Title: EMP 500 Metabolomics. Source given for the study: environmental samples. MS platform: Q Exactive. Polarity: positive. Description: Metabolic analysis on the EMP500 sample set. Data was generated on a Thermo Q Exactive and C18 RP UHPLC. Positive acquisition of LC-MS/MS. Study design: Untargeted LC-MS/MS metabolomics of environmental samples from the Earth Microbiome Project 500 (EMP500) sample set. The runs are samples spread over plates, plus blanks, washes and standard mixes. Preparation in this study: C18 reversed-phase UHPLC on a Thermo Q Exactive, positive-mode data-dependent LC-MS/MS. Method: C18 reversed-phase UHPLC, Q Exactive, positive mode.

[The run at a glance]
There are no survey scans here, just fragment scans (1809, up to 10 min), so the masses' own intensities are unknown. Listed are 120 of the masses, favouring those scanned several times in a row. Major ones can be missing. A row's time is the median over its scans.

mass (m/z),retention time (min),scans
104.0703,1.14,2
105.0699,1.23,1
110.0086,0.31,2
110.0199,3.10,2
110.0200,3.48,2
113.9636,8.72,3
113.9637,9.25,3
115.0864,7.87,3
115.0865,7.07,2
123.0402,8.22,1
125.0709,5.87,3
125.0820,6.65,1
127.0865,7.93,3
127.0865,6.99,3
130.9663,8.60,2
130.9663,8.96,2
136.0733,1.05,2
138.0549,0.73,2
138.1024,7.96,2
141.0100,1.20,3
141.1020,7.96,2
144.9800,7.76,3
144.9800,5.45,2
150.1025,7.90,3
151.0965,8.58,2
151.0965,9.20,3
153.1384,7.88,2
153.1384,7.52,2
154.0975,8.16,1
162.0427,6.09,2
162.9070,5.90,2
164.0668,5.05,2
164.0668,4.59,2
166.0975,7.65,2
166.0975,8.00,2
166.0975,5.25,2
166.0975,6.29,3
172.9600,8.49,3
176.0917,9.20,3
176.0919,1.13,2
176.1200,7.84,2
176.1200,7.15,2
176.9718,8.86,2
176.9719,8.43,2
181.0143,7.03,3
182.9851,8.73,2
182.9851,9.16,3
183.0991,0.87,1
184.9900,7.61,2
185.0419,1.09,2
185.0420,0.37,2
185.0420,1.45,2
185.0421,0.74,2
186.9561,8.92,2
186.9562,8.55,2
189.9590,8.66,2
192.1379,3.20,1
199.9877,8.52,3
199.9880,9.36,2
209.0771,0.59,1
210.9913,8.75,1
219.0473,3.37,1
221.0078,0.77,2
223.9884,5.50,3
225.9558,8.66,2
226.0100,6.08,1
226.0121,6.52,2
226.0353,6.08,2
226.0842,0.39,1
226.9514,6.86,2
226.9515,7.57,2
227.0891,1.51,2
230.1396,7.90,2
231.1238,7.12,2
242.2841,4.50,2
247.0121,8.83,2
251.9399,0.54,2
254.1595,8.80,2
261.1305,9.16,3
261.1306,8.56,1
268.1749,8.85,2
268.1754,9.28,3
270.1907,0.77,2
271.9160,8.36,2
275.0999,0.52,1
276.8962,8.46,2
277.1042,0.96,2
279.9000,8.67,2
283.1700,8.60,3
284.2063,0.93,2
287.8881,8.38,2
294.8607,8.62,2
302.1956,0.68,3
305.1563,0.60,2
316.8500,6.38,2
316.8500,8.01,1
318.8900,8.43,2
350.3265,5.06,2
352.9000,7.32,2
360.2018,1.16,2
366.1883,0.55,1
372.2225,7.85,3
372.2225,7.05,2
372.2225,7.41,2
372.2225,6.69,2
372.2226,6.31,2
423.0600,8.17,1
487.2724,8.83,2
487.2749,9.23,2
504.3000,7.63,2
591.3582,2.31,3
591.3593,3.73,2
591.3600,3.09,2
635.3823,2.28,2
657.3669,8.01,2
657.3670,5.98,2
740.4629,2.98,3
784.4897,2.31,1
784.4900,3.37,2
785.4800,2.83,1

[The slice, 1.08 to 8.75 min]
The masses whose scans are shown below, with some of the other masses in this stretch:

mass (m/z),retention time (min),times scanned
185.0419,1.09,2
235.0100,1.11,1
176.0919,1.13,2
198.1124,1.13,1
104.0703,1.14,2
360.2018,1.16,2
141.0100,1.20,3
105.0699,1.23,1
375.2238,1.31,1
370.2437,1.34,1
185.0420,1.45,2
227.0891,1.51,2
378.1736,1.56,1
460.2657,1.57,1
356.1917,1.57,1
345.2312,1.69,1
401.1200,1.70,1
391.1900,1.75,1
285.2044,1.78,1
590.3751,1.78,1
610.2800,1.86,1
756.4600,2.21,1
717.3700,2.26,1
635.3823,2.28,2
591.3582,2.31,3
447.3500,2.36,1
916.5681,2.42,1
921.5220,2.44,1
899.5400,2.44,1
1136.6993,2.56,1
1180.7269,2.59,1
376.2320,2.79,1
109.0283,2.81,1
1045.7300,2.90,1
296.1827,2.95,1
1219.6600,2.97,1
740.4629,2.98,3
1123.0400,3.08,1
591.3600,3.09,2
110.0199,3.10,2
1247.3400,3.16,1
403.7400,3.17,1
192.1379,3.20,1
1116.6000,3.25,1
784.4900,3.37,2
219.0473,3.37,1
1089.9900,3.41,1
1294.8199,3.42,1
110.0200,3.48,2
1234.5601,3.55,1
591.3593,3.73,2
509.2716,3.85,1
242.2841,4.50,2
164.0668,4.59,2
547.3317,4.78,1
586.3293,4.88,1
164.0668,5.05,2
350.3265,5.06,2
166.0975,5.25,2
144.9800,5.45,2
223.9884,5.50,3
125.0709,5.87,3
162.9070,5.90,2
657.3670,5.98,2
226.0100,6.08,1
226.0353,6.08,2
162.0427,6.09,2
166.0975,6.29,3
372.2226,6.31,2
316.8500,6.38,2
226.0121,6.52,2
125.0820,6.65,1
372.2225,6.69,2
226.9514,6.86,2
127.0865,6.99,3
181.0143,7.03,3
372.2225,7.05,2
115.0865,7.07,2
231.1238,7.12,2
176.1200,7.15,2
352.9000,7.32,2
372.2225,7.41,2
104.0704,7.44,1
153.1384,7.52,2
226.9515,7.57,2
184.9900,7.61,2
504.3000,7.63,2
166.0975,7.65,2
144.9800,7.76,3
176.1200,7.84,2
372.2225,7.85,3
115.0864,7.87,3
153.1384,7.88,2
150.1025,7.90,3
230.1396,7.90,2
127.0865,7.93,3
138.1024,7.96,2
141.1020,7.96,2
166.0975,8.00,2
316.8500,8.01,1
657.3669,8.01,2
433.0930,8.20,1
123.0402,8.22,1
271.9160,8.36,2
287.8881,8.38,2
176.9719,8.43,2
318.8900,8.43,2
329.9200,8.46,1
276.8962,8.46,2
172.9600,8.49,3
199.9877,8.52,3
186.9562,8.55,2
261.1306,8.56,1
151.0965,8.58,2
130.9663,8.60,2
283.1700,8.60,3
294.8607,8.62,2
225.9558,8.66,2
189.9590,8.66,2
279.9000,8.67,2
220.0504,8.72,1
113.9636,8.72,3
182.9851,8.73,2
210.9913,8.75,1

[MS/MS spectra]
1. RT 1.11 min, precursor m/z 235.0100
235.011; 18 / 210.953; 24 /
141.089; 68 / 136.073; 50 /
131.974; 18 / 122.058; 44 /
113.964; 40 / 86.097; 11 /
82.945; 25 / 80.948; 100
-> Unassigned.

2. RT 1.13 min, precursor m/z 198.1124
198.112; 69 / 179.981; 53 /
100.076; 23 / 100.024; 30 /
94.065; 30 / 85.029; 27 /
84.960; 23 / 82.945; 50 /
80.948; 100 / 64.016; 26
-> Small ions: 100.076 C5H10NO+, 94.065 C6H8N+, 85.029 C4H5O2+.

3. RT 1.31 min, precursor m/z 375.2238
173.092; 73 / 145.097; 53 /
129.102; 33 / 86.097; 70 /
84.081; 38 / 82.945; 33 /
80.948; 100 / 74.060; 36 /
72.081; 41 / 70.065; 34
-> Likely formula C16H30N4O6 ([M+H]+, ion C16H31N4O6+). This scan alone may not settle the call. Confidence 0.92.
Peak formulas, by exact mass: 70.065: C4H8N+ | 72.081: C4H10N+ | 74.060: C3H8NO+ | 84.081: C5H10N+ | 86.097: C5H12N+ | 129.102: C6H13N2O+ | 145.097: C6H13N2O2+ | 173.092: C7H13N2O3+

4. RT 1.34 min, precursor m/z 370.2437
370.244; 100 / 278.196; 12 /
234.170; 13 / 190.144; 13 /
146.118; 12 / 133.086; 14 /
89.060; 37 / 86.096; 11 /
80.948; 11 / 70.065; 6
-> Best ion formula, uncertain: C16H36NO8+. Another ion of the same compound would help confirm this. Confidence 0.74.
Peak formulas, by exact mass: 70.065: C4H8N+ | 86.096: C5H12N+ | 89.060: C4H9O2+ | 146.118: C7H16NO2+ | 190.144: C9H20NO3+ | 234.170: C11H24NO4+ | 278.196: C13H28NO5+ loss of C3H8O3 | 370.244: precursor

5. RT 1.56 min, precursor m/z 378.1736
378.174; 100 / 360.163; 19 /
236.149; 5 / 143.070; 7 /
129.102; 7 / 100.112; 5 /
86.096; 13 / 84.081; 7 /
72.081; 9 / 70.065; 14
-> Tentative formulas, best first: C14H29NNaO9+ 0.67; C20H28NO4S+ 0.27. Top candidate: [M+Na]+ of C14H29NO9. Assuming C14H29NNaO9+: assigned product ions: 360.163 C14H27NNaO8+, 236.149 C10H22NO5+, 143.070 C7H11O3+, 100.112 C6H14N+, 86.096 C5H12N+, 84.081 C5H10N+, 72.081 C4H10N+, 70.065 C4H8N+. Precursor loses H2O to 360.163.

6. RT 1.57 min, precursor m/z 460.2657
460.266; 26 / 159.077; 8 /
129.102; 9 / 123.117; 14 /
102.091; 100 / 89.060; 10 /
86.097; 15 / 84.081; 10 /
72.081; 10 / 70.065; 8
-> Tentative formulas, best first: C21H38N3O8+ 0.22. Small ions: 159.077 C6H11N2O3+, 129.102 C6H13N2O+, 123.117 C9H15+, 102.091 C5H12NO+, 89.060 C4H9O2+, 86.097 C5H12N+, 84.081 C5H10N+, 72.081 C4H10N+, 70.065 C4H8N+.

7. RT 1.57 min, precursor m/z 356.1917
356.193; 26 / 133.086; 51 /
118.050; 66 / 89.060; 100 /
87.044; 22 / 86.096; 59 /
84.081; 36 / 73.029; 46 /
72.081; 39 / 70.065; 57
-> Best ion formula, uncertain: C14H30NO9+. This scan alone may not settle the call. Confidence 0.74.
Peak formulas, by exact mass: 73.029: C3H5O2+ | 87.044: C4H7O2+ | 89.060: C4H9O2+ | 356.193: precursor

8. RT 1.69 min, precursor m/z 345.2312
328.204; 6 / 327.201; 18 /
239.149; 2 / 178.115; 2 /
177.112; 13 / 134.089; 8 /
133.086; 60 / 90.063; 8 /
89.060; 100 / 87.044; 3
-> [M+NH4]+ of C14H30O8, probably heptaethylene glycol, OCCOCCOCCOCCOCCOCCOCCO. Confidence 0.89. Class: Organooxygen compounds. The selected precursor is its M+1 isotope peak.

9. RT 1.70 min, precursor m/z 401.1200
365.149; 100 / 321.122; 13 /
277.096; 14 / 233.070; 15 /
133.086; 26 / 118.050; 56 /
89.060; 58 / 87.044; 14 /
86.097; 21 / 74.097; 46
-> Small ions: 118.050 C4H8NO3+, 89.060 C4H9O2+, 87.044 C4H7O2+, 86.097 C5H12N+, 74.097 C4H12N+. Possible markers: 89.060 (polyethylene glycol unit).

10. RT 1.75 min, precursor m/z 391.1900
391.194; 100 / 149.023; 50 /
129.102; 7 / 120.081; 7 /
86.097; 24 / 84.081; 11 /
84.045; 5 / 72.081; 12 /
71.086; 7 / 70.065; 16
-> Tentative formulas, best first: C17H31N2O6S+ 0.23. Small ions: 129.102 C6H13N2O+, 120.081 C8H10N+, 86.097 C5H12N+, 84.081 C5H10N+, 84.045 C4H6NO+, 72.081 C4H10N+, 71.086 C5H11+, 70.065 C4H8N+. Possible markers: 86.097 (leucine or isoleucine immonium), 84.081 (lysine or pipecolate immonium), 70.065 (proline immonium).

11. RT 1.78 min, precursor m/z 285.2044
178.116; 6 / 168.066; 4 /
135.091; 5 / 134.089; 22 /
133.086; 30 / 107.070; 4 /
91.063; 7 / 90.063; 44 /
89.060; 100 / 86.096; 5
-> Small ions: 89.060 C4H9O2+, 86.096 C5H12N+. Possible markers: 89.060 (polyethylene glycol unit).

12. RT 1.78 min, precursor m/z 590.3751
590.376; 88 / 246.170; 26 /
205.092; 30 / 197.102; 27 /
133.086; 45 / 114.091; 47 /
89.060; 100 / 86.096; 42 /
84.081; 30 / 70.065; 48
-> Small ions: 114.091 C6H12NO+, 89.060 C4H9O2+, 86.096 C5H12N+, 84.081 C5H10N+, 70.065 C4H8N+. Possible markers: 89.060 (polyethylene glycol unit), 84.081 (lysine or pipecolate immonium), 70.065 (proline immonium).

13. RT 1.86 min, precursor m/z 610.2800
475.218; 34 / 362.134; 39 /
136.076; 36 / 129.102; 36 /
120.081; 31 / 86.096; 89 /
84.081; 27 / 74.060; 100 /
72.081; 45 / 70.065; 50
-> Likely formula C24H41N7O10 ([M+Na]+, ion C24H41N7NaO10+). Another ion of the same compound would help confirm this. Confidence 0.81.
Peak formulas, by exact mass: 70.065: C4H8N+ | 72.081: C4H10N+ | 74.060: C3H8NO+ | 84.081: C5H10N+ | 86.096: C5H12N+ | 120.081: C8H10N+ | 129.102: C6H13N2O+ | 136.076: C8H10NO+

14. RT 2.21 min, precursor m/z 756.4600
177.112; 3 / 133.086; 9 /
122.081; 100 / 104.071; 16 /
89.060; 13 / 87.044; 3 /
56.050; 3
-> Tentative formulas, best first: C43H67NO8P+ 0.55. Top candidate: [M+H]+ of C43H66NO8P. Assuming C43H67NO8P+: fragment formulas: 122.081 C4H12NO3+, 104.071 C4H10NO2+.

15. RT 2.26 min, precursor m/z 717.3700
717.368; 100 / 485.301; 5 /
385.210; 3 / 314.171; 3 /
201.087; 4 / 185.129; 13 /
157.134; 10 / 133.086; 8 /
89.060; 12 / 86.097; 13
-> Tentative formulas, best first: C36H53N4O11+ 0.08. Small ions: 157.134 C8H17N2O+, 89.060 C4H9O2+, 86.097 C5H12N+. Possible markers: 89.060 (polyethylene glycol unit), 86.097 (leucine or isoleucine immonium).

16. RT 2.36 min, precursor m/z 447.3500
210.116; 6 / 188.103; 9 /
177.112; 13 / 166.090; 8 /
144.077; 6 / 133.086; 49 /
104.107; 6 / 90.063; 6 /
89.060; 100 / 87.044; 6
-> Small ions: 144.077 C5H10N3O2+, 104.107 C5H14NO+, 89.060 C4H9O2+, 87.044 C4H7O2+. Possible markers: 89.060 (polyethylene glycol unit).

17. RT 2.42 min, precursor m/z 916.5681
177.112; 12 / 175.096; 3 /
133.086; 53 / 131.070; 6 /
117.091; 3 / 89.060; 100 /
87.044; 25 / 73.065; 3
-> [M+NH4]+ of C40H82O21, probably OCCOCCOCCOCCOCCOCCOCCOCCOCCOCCOCCOCCOCCOCCOCCOCCOCCOCCOCCOCCO. Confidence 0.77. Class: Organooxygen compounds.
Structure candidates for C40H82O21 [M+NH4]+, most likely first: OCCOCCOCCOCCOCCOCCOCCOCCOCCOCCOCCOCCOCCOCCOCCOCCOCCOCCOCCOCCO (77%) | not listed (23%)
Peak formulas, by exact mass: 87.044: C4H7O2+ | 89.060: C4H9O2+ (*CCOCCO) | 131.070: C6H11O3+ | 177.112: C8H17O4+ (*CCOCCOCCOCCO)

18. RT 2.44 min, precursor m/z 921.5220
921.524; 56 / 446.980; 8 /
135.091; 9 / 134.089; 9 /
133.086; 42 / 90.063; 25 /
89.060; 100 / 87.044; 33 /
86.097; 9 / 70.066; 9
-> Elutes with scan 17, and the two masses fit one molecule, C40H82O21, as [M+NH4]+ there and [M+Na]+ here. That would make the ion C40H82NaO21+.
Peak formulas, by exact mass: 87.044: C4H7O2+ | 89.060: C4H9O2+ | 921.524: precursor

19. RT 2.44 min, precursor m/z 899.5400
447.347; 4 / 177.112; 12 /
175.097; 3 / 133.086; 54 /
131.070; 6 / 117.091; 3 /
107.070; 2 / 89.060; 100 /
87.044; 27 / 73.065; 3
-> Appears at about the same time as scan 17, and together they fit one molecule, C40H82O21, as [M+NH4]+ there and [M+H]+ here. The ion is then C40H83O21+.
Peak formulas, by exact mass: 87.044: C4H7O2+ | 89.060: C4H9O2+ | 131.070: C6H11O3+ | 177.112: C8H17O4+

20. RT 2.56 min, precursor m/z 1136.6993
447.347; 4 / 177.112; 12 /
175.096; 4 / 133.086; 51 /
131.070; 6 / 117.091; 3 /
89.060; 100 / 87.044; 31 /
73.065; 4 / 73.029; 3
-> [M+NH4]+ of C50H102O26; best candidate, uncertain: OCCOCCOCCOCCOCCOCCOCCOCCOCCOCCOCCOCCOCCOCCOCCOCCOCCOCCOCCOCCOCCOCCOCCOCCOCCO. Confidence 0.67.
Structure candidates for C50H102O26 [M+NH4]+, most likely first: OCCOCCOCCOCCOCCOCCOCCOCCOCCOCCOCCOCCOCCOCCOCCOCCOCCOCCOCCOCCOCCOCCOCCOCCOCCO (67%) | not listed (33%)
Peak formulas, by exact mass: 73.065: C4H9O+ | 87.044: C4H7O2+ | 89.060: C4H9O2+ | 131.070: C6H11O3+ | 177.112: C8H17O4+

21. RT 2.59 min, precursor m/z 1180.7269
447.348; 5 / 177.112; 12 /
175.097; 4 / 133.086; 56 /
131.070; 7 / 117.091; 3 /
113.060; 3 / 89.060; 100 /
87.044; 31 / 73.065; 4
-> [M+NH4]+ of C52H106O27; best candidate, uncertain: OCCOCCOCCOCCOCCOCCOCCOCCOCCOCCOCCOCCOCCOCCOCCOCCOCCOCCOCCOCCOCCOCCOCCOCCOCCOCCO. Confidence 0.56.
Structure candidates for C52H106O27 [M+NH4]+, most likely first: OCCOCCOCCOCCOCCOCCOCCOCCOCCOCCOCCOCCOCCOCCOCCOCCOCCOCCOCCOCCOCCOCCOCCOCCOCCOCCO (56%) | not listed (44%)
Peak formulas, by exact mass: 73.065: C4H9O+ | 87.044: C4H7O2+ | 89.060: C4H9O2+ | 131.070: C6H11O3+ | 177.112: C8H17O4+ | 447.348: C28H47O4+

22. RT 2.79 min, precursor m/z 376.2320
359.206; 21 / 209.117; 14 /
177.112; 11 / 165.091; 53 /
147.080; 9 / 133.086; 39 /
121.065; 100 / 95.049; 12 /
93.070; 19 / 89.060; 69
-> [M+NH4]+ of C18H30O7, probably OCCOCCOCCOCCOCCOCCOc1ccccc1. Confidence 0.77. Class: Phenol ethers.
Structure candidates for C18H30O7 [M+NH4]+, most likely first: OCCOCCOCCOCCOCCOCCOc1ccccc1 (77%) | not listed (23%)
Peak formulas, by exact mass: 89.060: C4H9O2+ (*CCOCCO) | 93.070: C7H9+ | 95.049: C6H7O+ (*Oc1ccccc1) | 121.065: C8H9O+ (*CCOc1ccccc1) | 147.080: C10H11O+ | 165.091: C10H13O2+ (*CCOCCOc1ccccc1) | 177.112: C8H17O4+ (*CCOCCOCCOCCO) | 359.206: C18H31O7+ loss of NH3

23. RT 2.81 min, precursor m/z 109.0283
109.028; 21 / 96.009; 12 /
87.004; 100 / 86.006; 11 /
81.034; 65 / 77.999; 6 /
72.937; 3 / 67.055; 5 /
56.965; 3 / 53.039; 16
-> The ion is C6H5O2+. Some main peaks are unassigned, so the spectrum may be mixed.

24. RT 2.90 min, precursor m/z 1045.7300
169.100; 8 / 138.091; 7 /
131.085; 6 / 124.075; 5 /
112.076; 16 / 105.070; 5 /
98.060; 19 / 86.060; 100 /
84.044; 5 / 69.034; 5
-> Tentatively the lipid Hex2Cer 47:9;O2 (C59H97NO13, [M+NH4]+). Confidence 0.51.
Peak formulas, by exact mass: 69.034: C4H5O+ | 84.044: C4H6NO+ | 86.060: C4H8NO+ | 98.060: C5H8NO+ | 105.070: C8H9+ | 112.076: C6H10NO+ | 124.075: C7H10NO+ | 131.085: C10H11+ | 138.091: C8H12NO+

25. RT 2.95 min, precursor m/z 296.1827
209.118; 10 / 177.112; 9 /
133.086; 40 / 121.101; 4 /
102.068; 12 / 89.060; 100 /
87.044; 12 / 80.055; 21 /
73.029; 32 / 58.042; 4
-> Small ions: 89.060 C4H9O2+, 87.044 C4H7O2+, 73.029 C3H5O2+. Possible markers: 89.060 (polyethylene glycol unit).

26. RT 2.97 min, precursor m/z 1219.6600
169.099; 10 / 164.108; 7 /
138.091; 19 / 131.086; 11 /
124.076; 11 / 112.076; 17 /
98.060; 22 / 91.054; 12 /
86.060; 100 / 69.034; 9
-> Small ions: 164.108 C10H14NO+, 138.091 C8H12NO+, 131.086 C10H11+, 124.076 C7H10NO+, 112.076 C6H10NO+, 98.060 C5H8NO+, 91.054 C7H7+, 86.060 C4H8NO+, 69.034 C4H5O+.

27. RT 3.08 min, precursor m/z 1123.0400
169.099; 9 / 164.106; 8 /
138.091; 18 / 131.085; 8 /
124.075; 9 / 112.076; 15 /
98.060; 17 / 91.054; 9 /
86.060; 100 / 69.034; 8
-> Small ions: 138.091 C8H12NO+, 131.085 C10H11+, 124.075 C7H10NO+, 112.076 C6H10NO+, 98.060 C5H8NO+, 91.054 C7H7+, 86.060 C4H8NO+, 69.034 C4H5O+.

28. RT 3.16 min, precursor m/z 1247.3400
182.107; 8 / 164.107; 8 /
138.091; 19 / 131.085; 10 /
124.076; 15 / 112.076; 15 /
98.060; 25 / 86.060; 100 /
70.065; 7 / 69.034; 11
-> Small ions: 164.107 C10H14NO+, 138.091 C8H12NO+, 131.085 C10H11+, 124.076 C7H10NO+, 112.076 C6H10NO+, 98.060 C5H8NO+, 86.060 C4H8NO+, 70.065 C4H8N+, 69.034 C4H5O+.

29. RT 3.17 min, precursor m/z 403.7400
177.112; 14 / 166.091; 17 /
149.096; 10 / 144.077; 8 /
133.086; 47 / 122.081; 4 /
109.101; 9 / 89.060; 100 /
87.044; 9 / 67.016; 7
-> Small ions: 149.096 C10H13O+, 144.077 C5H10N3O2+, 109.101 C8H13+, 89.060 C4H9O2+, 87.044 C4H7O2+. Possible markers: 89.060 (polyethylene glycol unit).

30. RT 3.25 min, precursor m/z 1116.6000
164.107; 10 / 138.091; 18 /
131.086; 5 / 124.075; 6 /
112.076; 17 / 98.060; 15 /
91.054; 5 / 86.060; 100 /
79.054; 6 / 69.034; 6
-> Small ions: 164.107 C10H14NO+, 138.091 C8H12NO+, 124.075 C7H10NO+, 112.076 C6H10NO+, 98.060 C5H8NO+, 91.054 C7H7+, 86.060 C4H8NO+, 79.054 C6H7+, 69.034 C4H5O+.

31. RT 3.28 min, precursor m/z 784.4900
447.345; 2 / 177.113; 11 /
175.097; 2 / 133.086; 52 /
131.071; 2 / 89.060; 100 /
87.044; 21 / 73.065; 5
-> [M+NH4]+ of C34H70O18, probably HO-PEG17-OH, OCCOCCOCCOCCOCCOCCOCCOCCOCCOCCOCCOCCOCCOCCOCCOCCOCCO. Confidence 0.87. Class: Organooxygen compounds.
Structure candidates for C34H70O18 [M+NH4]+, most likely first: HO-PEG17-OH, OCCOCCOCCOCCOCCOCCOCCOCCOCCOCCOCCOCCOCCOCCOCCOCCOCCO (87%) | not listed (13%)
Peak formulas, by exact mass: 73.065: C4H9O+ | 87.044: C4H7O2+ | 89.060: C4H9O2+ (*CCOCCO) | 177.113: C8H17O4+ (*CCOCCOCCOCCO)

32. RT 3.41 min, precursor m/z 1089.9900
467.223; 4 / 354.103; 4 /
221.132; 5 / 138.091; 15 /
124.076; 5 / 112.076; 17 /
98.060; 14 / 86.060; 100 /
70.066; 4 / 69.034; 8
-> Small ions: 138.091 C8H12NO+, 124.076 C7H10NO+, 112.076 C6H10NO+, 98.060 C5H8NO+, 86.060 C4H8NO+, 69.034 C4H5O+.

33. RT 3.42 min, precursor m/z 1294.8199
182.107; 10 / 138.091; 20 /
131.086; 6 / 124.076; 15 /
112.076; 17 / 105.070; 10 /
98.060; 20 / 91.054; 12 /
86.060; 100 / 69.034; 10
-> Small ions: 138.091 C8H12NO+, 131.086 C10H11+, 124.076 C7H10NO+, 112.076 C6H10NO+, 105.070 C8H9+, 98.060 C5H8NO+, 91.054 C7H7+, 86.060 C4H8NO+, 69.034 C4H5O+.

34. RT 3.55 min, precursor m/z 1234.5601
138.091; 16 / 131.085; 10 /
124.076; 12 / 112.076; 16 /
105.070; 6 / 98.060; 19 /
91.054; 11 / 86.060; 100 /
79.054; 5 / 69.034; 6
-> Small ions: 138.091 C8H12NO+, 131.085 C10H11+, 124.076 C7H10NO+, 112.076 C6H10NO+, 105.070 C8H9+, 98.060 C5H8NO+, 91.054 C7H7+, 86.060 C4H8NO+, 69.034 C4H5O+.

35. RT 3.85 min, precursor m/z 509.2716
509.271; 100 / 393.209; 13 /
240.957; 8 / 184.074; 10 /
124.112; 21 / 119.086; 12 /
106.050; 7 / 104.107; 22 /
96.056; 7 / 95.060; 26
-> Tentative formulas, best first: C23H37N6O7+ 0.10. Small ions: 124.112 C8H14N+, 119.086 C9H11+, 106.050 C3H8NO3+, 104.107 C5H14NO+, 96.056 C4H6N3+, 95.060 C5H7N2+. Possible markers: 104.107 (choline).

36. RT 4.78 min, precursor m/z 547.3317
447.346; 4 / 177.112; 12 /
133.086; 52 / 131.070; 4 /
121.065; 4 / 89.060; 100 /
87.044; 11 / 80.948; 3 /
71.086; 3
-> [M+H]+ of C24H50O13, probably dodecaethylene glycol, OCCOCCOCCOCCOCCOCCOCCOCCOCCOCCOCCOCCO. Confidence 0.83. Class: Organooxygen compounds.
Structure candidates for C24H50O13 [M+H]+, most likely first: dodecaethylene glycol, OCCOCCOCCOCCOCCOCCOCCOCCOCCOCCOCCOCCO (83%) | not listed (17%)
Peak formulas, by exact mass: 87.044: C4H7O2+ | 89.060: C4H9O2+ (*CCOCCO) | 121.065: C8H9O+ | 177.112: C8H17O4+ (*CCOCCOCCOCCO)

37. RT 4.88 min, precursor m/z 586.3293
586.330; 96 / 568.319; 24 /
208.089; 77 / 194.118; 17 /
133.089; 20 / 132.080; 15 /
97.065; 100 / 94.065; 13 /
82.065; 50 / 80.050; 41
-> Tentative formulas, best first: C33H49NO6P+ 0.78; C34H49ClNO5+ 0.14. Assuming C33H49NO6P+: peaks explained: 568.319 C33H47NO5P+, 194.118 C11H16NO2+, 132.080 C9H10N+, 97.065 C6H9O+, 94.065 C6H8N+, 82.065 C5H8N+, 80.050 C5H6N+. Precursor loses H2O to 568.319.

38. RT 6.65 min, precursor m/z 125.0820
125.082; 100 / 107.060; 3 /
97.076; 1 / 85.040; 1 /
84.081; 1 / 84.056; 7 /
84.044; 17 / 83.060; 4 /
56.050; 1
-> The ion is C5H9N4+.

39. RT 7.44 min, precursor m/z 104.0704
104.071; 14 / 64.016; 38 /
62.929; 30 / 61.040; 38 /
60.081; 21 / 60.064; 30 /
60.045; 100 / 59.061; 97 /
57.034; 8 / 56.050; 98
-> Likely formula C4H9NO2 ([M+H]+, ion C4H10NO2+).

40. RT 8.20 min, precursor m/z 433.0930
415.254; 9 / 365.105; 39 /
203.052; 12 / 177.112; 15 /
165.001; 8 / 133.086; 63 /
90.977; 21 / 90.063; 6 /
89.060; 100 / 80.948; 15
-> Tentative formulas, best first: C19H22NaO8S+ 0.25. Small ions: 89.060 C4H9O2+. Possible markers: 89.060 (polyethylene glycol unit).

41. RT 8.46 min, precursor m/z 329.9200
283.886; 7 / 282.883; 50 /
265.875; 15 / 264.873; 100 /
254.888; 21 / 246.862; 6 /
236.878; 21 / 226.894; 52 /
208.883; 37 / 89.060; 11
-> Likely inorganic or metal-containing ion. Confidence 0.80.

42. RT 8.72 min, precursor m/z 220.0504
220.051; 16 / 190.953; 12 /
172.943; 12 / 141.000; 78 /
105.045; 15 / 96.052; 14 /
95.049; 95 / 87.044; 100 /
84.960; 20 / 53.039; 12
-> [M+H]+ of C12H10O2S, probably Diphenylsulfone, O=S(=O)(c1ccccc1)c1ccccc1. Confidence 0.78. Class: Benzene and substituted derivatives. The selected precursor is its M+1 isotope peak.

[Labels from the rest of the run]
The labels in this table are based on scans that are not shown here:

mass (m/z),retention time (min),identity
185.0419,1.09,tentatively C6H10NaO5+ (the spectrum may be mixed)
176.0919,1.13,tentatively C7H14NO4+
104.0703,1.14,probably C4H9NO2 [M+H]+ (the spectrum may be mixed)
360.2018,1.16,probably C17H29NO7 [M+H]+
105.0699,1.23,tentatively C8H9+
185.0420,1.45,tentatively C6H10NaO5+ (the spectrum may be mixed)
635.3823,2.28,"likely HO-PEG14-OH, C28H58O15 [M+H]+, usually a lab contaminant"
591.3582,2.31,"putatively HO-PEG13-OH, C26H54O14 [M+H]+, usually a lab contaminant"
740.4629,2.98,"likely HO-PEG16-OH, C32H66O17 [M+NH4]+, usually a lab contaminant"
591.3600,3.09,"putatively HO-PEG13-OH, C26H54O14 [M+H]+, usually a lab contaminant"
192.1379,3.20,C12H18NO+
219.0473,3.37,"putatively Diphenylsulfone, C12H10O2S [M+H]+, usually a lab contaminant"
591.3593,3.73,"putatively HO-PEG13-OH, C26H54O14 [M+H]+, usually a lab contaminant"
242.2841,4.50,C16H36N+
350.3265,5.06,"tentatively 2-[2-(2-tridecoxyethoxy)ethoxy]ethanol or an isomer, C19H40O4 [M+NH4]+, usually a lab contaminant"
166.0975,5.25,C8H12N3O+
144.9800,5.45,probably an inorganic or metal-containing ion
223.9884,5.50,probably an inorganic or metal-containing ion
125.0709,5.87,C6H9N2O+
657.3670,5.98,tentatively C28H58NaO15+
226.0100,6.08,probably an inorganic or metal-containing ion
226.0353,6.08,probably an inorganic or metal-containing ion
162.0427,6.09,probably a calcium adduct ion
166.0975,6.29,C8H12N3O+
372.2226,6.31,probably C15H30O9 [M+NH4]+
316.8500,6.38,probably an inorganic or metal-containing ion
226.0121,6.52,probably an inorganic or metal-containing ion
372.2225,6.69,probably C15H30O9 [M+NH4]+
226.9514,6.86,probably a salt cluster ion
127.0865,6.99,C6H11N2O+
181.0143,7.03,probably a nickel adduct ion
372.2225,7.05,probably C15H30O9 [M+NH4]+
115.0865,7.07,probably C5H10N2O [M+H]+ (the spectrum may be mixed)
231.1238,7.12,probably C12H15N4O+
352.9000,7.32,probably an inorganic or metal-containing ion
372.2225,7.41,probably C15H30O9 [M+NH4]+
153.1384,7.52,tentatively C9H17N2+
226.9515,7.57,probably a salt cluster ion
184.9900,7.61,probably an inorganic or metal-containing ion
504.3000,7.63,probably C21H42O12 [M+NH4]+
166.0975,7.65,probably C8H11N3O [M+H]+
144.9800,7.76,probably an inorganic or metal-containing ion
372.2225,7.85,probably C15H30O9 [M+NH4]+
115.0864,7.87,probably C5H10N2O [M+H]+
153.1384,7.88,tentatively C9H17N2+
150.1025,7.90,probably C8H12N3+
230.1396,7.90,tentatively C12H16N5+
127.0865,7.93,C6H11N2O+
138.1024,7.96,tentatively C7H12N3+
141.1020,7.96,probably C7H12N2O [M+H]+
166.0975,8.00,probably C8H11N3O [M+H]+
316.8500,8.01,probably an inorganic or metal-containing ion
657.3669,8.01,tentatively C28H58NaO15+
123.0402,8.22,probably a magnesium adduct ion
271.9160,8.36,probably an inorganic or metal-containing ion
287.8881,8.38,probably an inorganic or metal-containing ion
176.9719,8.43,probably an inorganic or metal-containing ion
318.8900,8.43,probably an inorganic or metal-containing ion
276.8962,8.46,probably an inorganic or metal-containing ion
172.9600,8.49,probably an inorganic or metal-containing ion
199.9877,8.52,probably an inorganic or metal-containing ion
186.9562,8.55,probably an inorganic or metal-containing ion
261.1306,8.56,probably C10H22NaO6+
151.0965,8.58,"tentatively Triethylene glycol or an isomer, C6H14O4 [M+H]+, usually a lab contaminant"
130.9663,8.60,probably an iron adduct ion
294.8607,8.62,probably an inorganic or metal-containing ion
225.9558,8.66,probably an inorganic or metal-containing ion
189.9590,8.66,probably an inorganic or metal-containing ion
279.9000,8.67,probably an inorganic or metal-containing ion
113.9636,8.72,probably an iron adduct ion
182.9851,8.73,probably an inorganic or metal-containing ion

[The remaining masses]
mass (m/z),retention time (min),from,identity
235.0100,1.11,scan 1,unknown
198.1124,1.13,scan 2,unknown
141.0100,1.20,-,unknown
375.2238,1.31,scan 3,probably C16H30N4O6 [M+H]+
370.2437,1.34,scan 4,tentatively C16H36NO8+
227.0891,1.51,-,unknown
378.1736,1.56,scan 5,unknown
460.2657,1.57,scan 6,unknown
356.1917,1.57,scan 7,tentatively C14H30NO9+
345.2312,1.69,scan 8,perhaps an isotope peak of C14H34NO8+
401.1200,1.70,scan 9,unknown
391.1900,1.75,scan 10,unknown
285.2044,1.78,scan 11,unknown
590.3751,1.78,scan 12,unknown
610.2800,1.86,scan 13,probably C24H41N7O10 [M+Na]+
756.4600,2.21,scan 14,unknown
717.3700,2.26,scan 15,unknown
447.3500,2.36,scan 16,unknown
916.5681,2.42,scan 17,"likely OCCOCCOCCOCCOCCOCCOCCOCCOCCOCCOCCOCCOCCOCCOCCOCCOCCOCCOCCOCCO, C40H82O21 [M+NH4]+, usually a lab contaminant"
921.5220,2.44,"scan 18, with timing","probably [M+Na]+ of the molecule that gives 916.5681 (C40H82O21), usually a lab contaminant"
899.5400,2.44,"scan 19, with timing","probably [M+H]+ of the molecule that gives 916.5681 (C40H82O21), usually a lab contaminant"
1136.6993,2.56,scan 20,"tentatively OCCOCCOCCOCCOCCOCCOCCOCCOCCOCCOCCOCCOCCOCCOCCOCCOCCOCCOCCOCCOCCOCCOCCOCCOCCO, C50H102O26 [M+NH4]+, usually a lab contaminant"
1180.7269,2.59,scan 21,"tentatively OCCOCCOCCOCCOCCOCCOCCOCCOCCOCCOCCOCCOCCOCCOCCOCCOCCOCCOCCOCCOCCOCCOCCOCCOCCOCCO, C52H106O27 [M+NH4]+, usually a lab contaminant"
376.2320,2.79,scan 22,"likely OCCOCCOCCOCCOCCOCCOc1ccccc1, C18H30O7 [M+NH4]+, usually a lab contaminant"
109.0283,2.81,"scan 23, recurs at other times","probably C6H5O2+ (the spectrum may be mixed) (perhaps background, or a peak's tail)"
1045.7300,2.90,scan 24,"tentatively Hex2Cer 47:9;O2, C59H97NO13 [M+NH4]+"
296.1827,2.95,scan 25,unknown
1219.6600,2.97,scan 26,unknown
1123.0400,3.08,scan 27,unknown
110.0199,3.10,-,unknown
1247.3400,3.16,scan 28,unknown
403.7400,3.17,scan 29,unknown
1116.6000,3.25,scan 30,unknown
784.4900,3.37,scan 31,"likely HO-PEG17-OH, C34H70O18 [M+NH4]+, usually a lab contaminant"
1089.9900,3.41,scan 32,unknown
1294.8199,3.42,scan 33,unknown
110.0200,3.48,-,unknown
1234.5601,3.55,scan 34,unknown
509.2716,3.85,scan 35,unknown
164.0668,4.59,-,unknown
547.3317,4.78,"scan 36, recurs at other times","likely dodecaethylene glycol, C24H50O13 [M+H]+, usually a lab contaminant (perhaps background, or a peak's tail)"
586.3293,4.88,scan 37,unknown
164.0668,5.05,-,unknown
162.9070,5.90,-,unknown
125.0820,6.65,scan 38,probably C5H9N4+
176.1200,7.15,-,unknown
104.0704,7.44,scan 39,probably C4H9NO2 [M+H]+
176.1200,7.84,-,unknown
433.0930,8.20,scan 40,unknown
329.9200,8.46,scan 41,probably an inorganic or metal-containing ion
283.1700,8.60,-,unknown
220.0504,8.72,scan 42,perhaps an isotope peak of C12H11O2S+
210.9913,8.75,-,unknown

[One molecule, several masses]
- At 2.42 min, 3 masses probably come from one molecule, likely OCCOCCOCCOCCOCCOCCOCCOCCOCCOCCOCCOCCOCCOCCOCCOCCOCCOCCOCCOCCO (C40H82O21), usually a lab contaminant: 916.5681 [M+NH4]+, 899.5400 [M+H]+ and 921.5220 [M+Na]+.